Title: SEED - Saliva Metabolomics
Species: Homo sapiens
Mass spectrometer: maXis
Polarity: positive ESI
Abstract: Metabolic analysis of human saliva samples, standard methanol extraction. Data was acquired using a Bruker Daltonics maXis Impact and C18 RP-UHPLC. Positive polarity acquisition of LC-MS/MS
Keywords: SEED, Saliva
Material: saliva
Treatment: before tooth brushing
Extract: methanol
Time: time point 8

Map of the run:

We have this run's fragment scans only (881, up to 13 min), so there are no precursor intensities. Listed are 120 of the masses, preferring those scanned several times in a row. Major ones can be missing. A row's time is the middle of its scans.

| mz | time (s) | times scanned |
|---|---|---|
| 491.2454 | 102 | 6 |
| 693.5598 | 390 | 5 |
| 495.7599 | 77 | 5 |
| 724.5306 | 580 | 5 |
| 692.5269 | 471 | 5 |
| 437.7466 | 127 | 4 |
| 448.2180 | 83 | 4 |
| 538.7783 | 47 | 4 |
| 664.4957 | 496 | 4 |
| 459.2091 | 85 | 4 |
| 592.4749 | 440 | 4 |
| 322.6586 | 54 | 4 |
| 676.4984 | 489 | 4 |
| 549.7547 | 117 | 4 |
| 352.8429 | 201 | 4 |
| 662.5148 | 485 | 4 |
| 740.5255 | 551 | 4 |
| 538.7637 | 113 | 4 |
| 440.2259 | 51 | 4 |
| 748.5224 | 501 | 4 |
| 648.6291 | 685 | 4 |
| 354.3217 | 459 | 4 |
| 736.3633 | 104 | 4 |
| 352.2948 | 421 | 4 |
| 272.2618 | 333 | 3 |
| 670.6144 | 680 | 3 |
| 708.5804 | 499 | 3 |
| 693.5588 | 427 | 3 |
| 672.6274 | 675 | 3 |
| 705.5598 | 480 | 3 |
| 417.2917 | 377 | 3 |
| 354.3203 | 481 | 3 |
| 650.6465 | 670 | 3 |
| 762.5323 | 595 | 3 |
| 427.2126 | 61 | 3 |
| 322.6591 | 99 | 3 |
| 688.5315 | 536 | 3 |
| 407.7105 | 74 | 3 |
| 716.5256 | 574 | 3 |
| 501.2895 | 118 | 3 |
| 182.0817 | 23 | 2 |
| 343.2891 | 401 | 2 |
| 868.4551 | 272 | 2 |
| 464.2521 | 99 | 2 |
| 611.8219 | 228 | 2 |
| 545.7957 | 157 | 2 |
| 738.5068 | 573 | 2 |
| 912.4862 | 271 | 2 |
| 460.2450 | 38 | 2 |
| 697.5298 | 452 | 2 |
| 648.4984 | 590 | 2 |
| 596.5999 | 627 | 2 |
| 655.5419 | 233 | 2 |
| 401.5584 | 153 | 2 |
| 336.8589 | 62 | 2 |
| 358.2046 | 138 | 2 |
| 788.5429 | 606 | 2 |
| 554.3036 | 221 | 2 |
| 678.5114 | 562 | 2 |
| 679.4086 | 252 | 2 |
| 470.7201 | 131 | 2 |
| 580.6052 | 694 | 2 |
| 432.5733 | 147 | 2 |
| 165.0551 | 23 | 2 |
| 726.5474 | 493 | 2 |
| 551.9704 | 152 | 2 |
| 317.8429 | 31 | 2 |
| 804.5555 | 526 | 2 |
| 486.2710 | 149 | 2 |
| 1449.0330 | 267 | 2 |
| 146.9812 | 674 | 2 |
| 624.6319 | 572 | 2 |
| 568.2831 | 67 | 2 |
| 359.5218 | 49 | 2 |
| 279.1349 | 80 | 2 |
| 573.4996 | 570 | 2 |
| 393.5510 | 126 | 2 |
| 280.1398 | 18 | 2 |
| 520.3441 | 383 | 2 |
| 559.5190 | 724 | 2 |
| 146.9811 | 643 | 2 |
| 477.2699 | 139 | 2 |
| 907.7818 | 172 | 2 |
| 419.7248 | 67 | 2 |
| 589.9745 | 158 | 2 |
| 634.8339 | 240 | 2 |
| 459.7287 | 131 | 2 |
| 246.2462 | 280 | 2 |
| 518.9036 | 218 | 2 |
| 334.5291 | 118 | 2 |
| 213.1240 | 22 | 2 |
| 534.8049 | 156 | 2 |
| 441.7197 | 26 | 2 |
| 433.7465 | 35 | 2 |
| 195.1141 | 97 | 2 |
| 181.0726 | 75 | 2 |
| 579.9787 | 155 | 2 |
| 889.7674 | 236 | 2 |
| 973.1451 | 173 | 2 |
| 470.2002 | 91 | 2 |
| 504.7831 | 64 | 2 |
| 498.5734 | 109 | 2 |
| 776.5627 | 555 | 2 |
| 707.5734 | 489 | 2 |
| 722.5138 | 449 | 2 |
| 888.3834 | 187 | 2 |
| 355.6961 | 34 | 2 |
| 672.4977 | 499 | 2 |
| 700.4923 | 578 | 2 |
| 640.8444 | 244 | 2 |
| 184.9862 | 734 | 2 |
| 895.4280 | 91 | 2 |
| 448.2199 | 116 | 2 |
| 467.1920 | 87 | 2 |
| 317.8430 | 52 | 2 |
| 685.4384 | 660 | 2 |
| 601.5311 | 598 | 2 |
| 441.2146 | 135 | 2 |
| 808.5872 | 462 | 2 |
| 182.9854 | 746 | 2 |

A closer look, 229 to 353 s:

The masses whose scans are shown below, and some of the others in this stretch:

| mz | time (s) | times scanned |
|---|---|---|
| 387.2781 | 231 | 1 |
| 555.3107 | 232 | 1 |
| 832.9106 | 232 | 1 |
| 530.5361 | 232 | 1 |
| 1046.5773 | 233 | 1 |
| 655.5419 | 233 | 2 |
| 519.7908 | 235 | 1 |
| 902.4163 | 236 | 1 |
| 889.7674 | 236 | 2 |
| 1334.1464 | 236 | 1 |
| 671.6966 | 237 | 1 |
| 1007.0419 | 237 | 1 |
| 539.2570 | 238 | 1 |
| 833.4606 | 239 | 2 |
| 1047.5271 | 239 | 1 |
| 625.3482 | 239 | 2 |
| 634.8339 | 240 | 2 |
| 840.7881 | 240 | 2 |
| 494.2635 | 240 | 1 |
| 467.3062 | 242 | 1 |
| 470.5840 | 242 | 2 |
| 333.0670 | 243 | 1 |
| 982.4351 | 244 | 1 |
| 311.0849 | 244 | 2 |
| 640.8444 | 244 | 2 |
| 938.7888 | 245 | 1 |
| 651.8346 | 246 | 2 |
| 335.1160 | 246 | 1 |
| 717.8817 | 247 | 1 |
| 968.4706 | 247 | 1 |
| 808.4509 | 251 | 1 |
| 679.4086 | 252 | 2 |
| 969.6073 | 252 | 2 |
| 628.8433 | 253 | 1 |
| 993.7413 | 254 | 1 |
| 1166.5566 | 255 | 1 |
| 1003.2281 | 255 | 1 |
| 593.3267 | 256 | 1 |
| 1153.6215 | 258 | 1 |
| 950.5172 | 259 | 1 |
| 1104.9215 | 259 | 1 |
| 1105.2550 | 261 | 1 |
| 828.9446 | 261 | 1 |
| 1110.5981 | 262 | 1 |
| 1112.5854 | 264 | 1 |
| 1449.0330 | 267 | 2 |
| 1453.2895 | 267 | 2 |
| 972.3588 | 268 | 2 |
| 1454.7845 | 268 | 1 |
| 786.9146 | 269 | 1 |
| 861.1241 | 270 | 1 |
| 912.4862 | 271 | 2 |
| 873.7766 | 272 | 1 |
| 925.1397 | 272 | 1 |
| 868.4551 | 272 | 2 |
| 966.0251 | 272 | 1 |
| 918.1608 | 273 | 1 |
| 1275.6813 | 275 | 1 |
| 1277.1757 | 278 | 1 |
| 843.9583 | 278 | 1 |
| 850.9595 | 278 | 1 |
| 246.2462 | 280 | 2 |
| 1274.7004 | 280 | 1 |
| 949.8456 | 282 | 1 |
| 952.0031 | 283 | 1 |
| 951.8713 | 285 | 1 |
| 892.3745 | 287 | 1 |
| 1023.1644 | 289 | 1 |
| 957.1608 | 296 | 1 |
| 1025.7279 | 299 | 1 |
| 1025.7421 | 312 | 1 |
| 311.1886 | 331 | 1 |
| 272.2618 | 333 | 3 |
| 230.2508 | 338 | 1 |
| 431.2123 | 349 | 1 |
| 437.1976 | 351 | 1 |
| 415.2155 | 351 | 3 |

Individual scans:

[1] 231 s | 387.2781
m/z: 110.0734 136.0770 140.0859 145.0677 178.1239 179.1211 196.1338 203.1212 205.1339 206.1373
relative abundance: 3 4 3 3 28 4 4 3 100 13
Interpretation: Ion formula probably C20H36N4NaO2+.
Assigned peaks:
- 205.1339: C12H17N2O+
- 196.1338: C11H18NO2+
- 178.1239: C11H16NO+

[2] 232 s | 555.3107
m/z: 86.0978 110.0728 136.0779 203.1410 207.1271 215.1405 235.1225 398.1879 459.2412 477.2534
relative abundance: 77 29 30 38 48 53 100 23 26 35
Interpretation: By mass alone: 86.0978 C5H12N+. Commonly read as 86.0978 (leucine or isoleucine immonium), though other structures fit.

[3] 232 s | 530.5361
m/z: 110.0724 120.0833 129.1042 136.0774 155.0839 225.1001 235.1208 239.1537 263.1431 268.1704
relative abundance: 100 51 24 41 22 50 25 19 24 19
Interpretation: By mass alone: 136.0774 C8H10NO+. Commonly read as 136.0774 (tyrosine immonium), though other structures fit.

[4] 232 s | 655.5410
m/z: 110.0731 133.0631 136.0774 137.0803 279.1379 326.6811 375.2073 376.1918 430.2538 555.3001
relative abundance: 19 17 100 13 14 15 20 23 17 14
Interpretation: By mass alone: 136.0774 C8H10NO+. Commonly read as 136.0774 (tyrosine immonium), though other structures fit.

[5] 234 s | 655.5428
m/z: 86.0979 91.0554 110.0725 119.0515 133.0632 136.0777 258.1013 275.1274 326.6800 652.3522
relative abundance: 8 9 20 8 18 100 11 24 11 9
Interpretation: By mass alone: 91.0554 C7H7+, 86.0979 C5H12N+.

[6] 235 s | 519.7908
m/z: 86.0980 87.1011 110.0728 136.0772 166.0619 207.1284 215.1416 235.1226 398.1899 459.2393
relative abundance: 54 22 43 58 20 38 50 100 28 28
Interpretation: By mass alone: 136.0772 C8H10NO+. Commonly read as 136.0772 (tyrosine immonium), though other structures fit.

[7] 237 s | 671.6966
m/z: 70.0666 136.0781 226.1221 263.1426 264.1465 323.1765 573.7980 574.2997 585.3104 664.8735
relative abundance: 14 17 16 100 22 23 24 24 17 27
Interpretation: By mass alone: 70.0666 C4H8N+.

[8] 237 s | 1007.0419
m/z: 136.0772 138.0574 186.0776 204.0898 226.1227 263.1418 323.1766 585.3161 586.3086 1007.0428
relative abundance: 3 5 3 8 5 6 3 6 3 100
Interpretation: By mass alone: 136.0772 C8H10NO+. Commonly read as 136.0772 (tyrosine immonium), though other structures fit.

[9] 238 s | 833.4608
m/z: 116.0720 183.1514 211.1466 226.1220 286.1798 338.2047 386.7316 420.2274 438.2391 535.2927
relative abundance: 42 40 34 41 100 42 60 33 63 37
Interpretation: By mass alone: 116.0720 C5H10NO2+.

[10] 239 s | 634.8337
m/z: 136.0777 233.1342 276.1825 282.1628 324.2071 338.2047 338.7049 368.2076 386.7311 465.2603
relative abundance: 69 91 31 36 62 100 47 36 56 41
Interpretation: Unknown.

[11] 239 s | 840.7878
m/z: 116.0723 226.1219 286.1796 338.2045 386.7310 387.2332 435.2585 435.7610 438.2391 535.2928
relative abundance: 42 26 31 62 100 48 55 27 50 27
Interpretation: By mass alone: 116.0723 C5H10NO2+.

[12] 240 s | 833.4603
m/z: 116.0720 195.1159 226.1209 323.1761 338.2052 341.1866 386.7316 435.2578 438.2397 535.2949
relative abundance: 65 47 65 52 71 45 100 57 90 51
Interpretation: By mass alone: 116.0720 C5H10NO2+.

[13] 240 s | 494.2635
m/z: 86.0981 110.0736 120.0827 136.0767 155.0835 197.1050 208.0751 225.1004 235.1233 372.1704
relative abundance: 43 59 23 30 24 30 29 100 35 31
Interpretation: Not annotated.

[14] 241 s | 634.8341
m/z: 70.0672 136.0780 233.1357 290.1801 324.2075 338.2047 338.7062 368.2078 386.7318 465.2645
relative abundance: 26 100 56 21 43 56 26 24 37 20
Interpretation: Not annotated.

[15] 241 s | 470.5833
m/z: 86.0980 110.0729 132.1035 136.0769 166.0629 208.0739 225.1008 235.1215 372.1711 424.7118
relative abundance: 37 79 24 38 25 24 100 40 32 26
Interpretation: By mass alone: 136.0769 C8H10NO+, 132.1035 C6H14NO2+. Commonly read as 136.0769 (tyrosine immonium), though other structures fit.

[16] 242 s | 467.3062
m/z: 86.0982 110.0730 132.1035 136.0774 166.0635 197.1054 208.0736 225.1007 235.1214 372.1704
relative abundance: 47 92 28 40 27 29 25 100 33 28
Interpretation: By mass alone: 136.0774 C8H10NO+, 132.1035 C6H14NO2+. Commonly read as 136.0774 (tyrosine immonium), though other structures fit.

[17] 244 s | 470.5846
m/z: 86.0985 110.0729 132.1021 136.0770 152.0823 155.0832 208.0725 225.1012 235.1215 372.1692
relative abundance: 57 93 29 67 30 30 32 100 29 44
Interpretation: By mass alone: 136.0770 C8H10NO+. Commonly read as 136.0770 (tyrosine immonium), though other structures fit.

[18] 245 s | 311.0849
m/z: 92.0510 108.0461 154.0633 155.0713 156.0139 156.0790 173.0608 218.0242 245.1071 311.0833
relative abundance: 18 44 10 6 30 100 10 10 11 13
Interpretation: Likely Sulfadimethoxine, COc1cc(NS(=O)(=O)c2ccc(N)cc2)nc(OC)n1 or a close isomer (C12H14N4O4S, [M+H]+).
Chance of each structure for C12H14N4O4S [M+H]+:
- Sulfadimethoxine, COc1cc(NS(=O)(=O)c2ccc(N)cc2)nc(OC)n1: 0.37
- Sulfadoxine, COc1ncnc(NS(=O)(=O)c2ccc(N)cc2)c1OC: 0.11
- sulphamoprine, COc1cc(OC)nc(NS(=O)(=O)c2ccc(N)cc2)n1: 0.04
- not listed: 0.48
Assigned peaks:
- 311.0833: C12H15N4O4S+ (precursor)
- 218.0242: C6H8N3O4S+ (loss of C6H7N)
- 155.0713: C8H11O3+
- 154.0633: C8H10O3+•
- 92.0510: C6H6N+

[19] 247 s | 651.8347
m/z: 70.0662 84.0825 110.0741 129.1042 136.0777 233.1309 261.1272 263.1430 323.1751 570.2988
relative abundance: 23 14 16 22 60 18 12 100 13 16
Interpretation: By mass alone: 70.0662 C4H8N+. Commonly read as 70.0662 (proline immonium), though other structures fit.

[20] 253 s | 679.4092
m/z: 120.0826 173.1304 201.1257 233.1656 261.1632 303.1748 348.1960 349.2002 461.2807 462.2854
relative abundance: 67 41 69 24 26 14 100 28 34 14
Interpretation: Ion C33H55N6O9+, likely [M+H]+ of C33H54N6O9; structure open. Class: Polypeptides. This scan alone may not settle the call.
Assigned peaks:
- 461.2807: C24H37N4O5+
- 303.1748: C22H23O+
- 261.1632: C20H21+
- 233.1656: C14H21N2O+
- 201.1257: C12H15N3+•
- 173.1304: C8H17N2O2+

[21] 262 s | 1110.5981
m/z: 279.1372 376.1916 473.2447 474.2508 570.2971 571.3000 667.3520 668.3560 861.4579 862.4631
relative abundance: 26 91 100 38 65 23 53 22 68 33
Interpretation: No annotation.

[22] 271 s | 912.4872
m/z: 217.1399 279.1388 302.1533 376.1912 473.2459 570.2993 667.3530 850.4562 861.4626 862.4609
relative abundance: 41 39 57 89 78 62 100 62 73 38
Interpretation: No annotation.

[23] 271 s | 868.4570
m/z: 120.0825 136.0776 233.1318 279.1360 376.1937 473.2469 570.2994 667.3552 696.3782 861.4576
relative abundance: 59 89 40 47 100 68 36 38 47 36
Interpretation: Unknown.

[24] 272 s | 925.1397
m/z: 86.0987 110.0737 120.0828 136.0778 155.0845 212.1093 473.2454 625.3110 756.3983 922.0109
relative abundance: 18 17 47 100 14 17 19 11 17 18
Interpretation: Not annotated.

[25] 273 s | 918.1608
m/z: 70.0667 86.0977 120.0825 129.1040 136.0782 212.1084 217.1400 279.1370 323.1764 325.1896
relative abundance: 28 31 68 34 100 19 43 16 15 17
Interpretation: By mass alone: 120.0825 C8H10N+, 86.0977 C5H12N+. Commonly read as 120.0825 (phenylalanine immonium), 86.0977 (leucine or isoleucine immonium), though other structures fit.

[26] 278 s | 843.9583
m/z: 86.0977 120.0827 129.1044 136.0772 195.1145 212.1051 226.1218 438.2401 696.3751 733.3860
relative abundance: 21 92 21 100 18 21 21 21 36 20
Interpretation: By mass alone: 136.0772 C8H10NO+, 86.0977 C5H12N+. Commonly read as 136.0772 (tyrosine immonium), 86.0977 (leucine or isoleucine immonium), though other structures fit.

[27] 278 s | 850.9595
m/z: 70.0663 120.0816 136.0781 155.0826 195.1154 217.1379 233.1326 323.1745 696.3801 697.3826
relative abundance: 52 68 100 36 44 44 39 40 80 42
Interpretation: By mass alone: 120.0816 C8H10N+, 70.0663 C4H8N+. Commonly read as 120.0816 (phenylalanine immonium), 70.0663 (proline immonium), though other structures fit.

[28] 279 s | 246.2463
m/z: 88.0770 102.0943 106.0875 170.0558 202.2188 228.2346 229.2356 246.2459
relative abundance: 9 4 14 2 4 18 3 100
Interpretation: Precursor loses H2O to 228.2346.

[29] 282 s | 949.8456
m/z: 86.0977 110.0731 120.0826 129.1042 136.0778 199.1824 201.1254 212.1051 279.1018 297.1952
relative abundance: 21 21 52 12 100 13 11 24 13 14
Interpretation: By mass alone: 86.0977 C5H12N+. Commonly read as 86.0977 (leucine or isoleucine immonium), though other structures fit.

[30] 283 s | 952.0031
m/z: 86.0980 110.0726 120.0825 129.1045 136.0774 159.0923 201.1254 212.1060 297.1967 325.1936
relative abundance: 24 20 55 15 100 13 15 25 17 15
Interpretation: By mass alone: 159.0923 C10H11N2+, 136.0774 C8H10NO+. Commonly read as 136.0774 (tyrosine immonium), though other structures fit.

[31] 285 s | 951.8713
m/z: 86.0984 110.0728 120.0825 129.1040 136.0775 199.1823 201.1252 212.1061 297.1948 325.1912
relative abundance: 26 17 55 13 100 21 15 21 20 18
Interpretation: Not annotated.

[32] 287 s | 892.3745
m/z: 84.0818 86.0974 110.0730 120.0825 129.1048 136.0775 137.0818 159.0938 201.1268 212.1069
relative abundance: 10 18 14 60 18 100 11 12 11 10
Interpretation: By mass alone: 136.0775 C8H10NO+, 120.0825 C8H10N+, 86.0974 C5H12N+, 84.0818 C5H10N+. Commonly read as 136.0775 (tyrosine immonium), 120.0825 (phenylalanine immonium), 86.0974 (leucine or isoleucine immonium), though other structures fit.

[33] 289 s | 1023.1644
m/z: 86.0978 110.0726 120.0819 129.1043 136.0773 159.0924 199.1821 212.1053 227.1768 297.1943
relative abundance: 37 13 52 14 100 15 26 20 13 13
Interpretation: By mass alone: 136.0773 C8H10NO+, 120.0819 C8H10N+, 86.0978 C5H12N+. Commonly read as 136.0773 (tyrosine immonium), 120.0819 (phenylalanine immonium), 86.0978 (leucine or isoleucine immonium), though other structures fit.

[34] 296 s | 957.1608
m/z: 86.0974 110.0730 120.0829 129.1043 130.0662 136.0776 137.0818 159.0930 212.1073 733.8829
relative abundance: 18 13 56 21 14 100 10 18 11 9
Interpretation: By mass alone: 130.0662 C9H8N+, 86.0974 C5H12N+. Commonly read as 86.0974 (leucine or isoleucine immonium), though other structures fit.

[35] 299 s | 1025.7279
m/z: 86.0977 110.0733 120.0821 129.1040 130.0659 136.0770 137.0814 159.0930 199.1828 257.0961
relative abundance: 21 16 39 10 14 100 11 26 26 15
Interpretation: By mass alone: 136.0770 C8H10NO+, 130.0659 C9H8N+, 120.0821 C8H10N+, 86.0977 C5H12N+. Commonly read as 136.0770 (tyrosine immonium), 120.0821 (phenylalanine immonium), 86.0977 (leucine or isoleucine immonium), though other structures fit.

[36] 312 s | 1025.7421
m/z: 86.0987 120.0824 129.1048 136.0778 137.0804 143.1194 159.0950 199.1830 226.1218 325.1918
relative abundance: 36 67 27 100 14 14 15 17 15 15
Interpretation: By mass alone: 143.1194 C7H15N2O+, 120.0824 C8H10N+. Commonly read as 120.0824 (phenylalanine immonium), though other structures fit.

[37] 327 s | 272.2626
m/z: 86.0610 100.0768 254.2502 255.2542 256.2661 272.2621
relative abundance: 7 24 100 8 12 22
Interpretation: No annotation.

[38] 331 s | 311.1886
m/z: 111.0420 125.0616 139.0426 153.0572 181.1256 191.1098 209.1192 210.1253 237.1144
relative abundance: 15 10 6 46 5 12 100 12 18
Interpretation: Ion C17H27O5+, likely [M+H]+ of C17H26O5; structure open. This scan alone may not settle the call.
Assigned peaks:
- 237.1144: C13H17O4+ (loss of C4H10O)
- 209.1192: C12H17O3+

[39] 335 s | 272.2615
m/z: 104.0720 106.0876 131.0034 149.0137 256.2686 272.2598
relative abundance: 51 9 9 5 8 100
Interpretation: Ion formula probably C16H34NO2+. This scan alone may not settle the call.
Chance of each structure for C16H33NO2 [M+H]+:
- 2-(Dodecyldimethylammonio)acetate, CCCCCCCCCCCC[N+](C)(C)CC(=O)[O-]: 0.17
- not listed: 0.83
Assigned peaks:
- 272.2598: C16H34NO2+ (precursor)
- 106.0876: C4H12NO2+
- 104.0720: C4H10NO2+

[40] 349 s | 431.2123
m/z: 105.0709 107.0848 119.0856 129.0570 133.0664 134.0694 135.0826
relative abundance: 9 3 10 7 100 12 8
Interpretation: Ion C24H31O7+, likely [M+H]+ of C24H30O7; structure open.
Assigned peaks:
- 133.0664: C9H9O+
- 119.0856: C9H11+
- 105.0709: C8H9+

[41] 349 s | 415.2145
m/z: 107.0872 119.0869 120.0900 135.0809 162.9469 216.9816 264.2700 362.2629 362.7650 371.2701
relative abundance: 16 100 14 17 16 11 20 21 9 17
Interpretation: Ion C24H31O6+, likely [M+H]+ of C24H30O6; structure open.
Assigned peaks:
- 135.0809: C9H11O+
- 119.0869: C9H11+

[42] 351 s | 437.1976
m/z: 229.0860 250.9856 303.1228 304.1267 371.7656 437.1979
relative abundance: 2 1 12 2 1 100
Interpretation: Appears at about the same time as scan 41, and together they fit one molecule, C24H30O6, as [M+H]+ there and [M+Na]+ here. That would make the ion C24H30NaO6+.
Chance of each structure for C24H30O6 [M+Na]+:
- Dimethyldibenzylidene sorbitol, Cc1ccc(C2OC3COC(c4ccc(C)c(C)c4)OC3C(C(O)CO)O2)cc1C: 0.17
- CCc1ccc(C2OC3COC(c4ccc(CC)cc4)OC3C(C(O)CO)O2)cc1: 0.08
- not listed: 0.75

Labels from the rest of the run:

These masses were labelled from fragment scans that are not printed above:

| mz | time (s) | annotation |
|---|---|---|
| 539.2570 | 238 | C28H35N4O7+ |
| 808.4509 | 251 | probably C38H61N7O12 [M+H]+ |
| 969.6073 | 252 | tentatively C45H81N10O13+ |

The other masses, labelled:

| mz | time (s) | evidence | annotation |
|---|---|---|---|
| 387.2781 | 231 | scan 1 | tentatively C20H36N4NaO2+ |
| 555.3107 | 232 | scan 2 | not assigned |
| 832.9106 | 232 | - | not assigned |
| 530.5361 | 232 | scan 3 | not assigned |
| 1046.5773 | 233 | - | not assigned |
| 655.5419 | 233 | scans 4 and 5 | not assigned |
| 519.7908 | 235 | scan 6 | not assigned |
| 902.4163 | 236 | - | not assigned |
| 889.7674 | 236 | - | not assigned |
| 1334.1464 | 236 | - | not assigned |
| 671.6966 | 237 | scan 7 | not assigned |
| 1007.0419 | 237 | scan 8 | not assigned |
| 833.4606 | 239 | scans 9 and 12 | not assigned |
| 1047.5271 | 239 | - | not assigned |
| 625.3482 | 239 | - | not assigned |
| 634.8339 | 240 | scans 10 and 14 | not assigned |
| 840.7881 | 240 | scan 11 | not assigned |
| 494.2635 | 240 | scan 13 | not assigned |
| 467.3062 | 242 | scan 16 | not assigned |
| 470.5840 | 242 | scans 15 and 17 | not assigned |
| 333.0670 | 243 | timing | probably [M+Na]+ of the molecule that gives 311.0849 (likely Sulfadimethoxine or an isomer), often an added standard |
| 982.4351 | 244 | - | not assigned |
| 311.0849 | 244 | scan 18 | likely Sulfadimethoxine or an isomer, C12H14N4O4S [M+H]+, often an added standard |
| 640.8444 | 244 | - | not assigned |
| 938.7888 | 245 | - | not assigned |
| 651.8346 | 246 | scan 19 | not assigned |
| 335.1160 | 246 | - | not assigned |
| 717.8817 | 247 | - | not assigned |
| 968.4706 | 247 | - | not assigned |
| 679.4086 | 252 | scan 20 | probably C33H54N6O9 [M+H]+ |
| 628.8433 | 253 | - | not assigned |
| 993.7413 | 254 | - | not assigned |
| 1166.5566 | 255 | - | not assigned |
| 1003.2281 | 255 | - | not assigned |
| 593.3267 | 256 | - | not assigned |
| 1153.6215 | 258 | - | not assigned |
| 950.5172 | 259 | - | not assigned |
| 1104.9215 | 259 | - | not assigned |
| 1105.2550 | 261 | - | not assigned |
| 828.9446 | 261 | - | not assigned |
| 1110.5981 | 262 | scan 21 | not assigned |
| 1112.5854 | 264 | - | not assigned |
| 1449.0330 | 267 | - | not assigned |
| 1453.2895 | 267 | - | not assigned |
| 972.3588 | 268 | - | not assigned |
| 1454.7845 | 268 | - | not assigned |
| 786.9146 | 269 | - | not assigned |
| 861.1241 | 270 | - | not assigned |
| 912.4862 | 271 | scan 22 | not assigned |
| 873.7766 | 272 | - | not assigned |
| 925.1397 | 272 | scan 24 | not assigned |
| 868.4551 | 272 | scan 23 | not assigned |
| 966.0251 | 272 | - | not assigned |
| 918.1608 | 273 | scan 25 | not assigned |
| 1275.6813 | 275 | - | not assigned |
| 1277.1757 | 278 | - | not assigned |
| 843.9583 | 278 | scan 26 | not assigned |
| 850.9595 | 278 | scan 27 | not assigned |
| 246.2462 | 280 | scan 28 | not assigned |
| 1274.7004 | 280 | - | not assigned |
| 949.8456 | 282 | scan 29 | not assigned |
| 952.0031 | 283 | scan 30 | not assigned |
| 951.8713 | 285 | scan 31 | not assigned |
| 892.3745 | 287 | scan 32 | not assigned |
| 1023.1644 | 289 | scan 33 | not assigned |
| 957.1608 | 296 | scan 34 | not assigned |
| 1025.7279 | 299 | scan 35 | not assigned |
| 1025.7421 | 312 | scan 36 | not assigned |
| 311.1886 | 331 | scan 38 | probably C17H26O5 [M+H]+ |
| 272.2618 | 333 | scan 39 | tentatively C16H34NO2+ |
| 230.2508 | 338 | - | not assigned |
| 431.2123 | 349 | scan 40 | probably C24H30O7 [M+H]+ |
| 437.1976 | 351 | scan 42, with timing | probably [M+Na]+ of the molecule that gives 415.2155 (C24H30O6) |
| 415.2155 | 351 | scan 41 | probably C24H30O6 [M+H]+ |

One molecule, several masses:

- At 244 s, 2 masses probably come from one molecule, likely Sulfadimethoxine or an isomer (C12H14N4O4S), often an added standard: 311.0849 [M+H]+ and 333.0670 [M+Na]+.
- At 351 s, 2 masses probably come from one molecule, C24H30O6: 415.2155 [M+H]+ and 437.1976 [M+Na]+.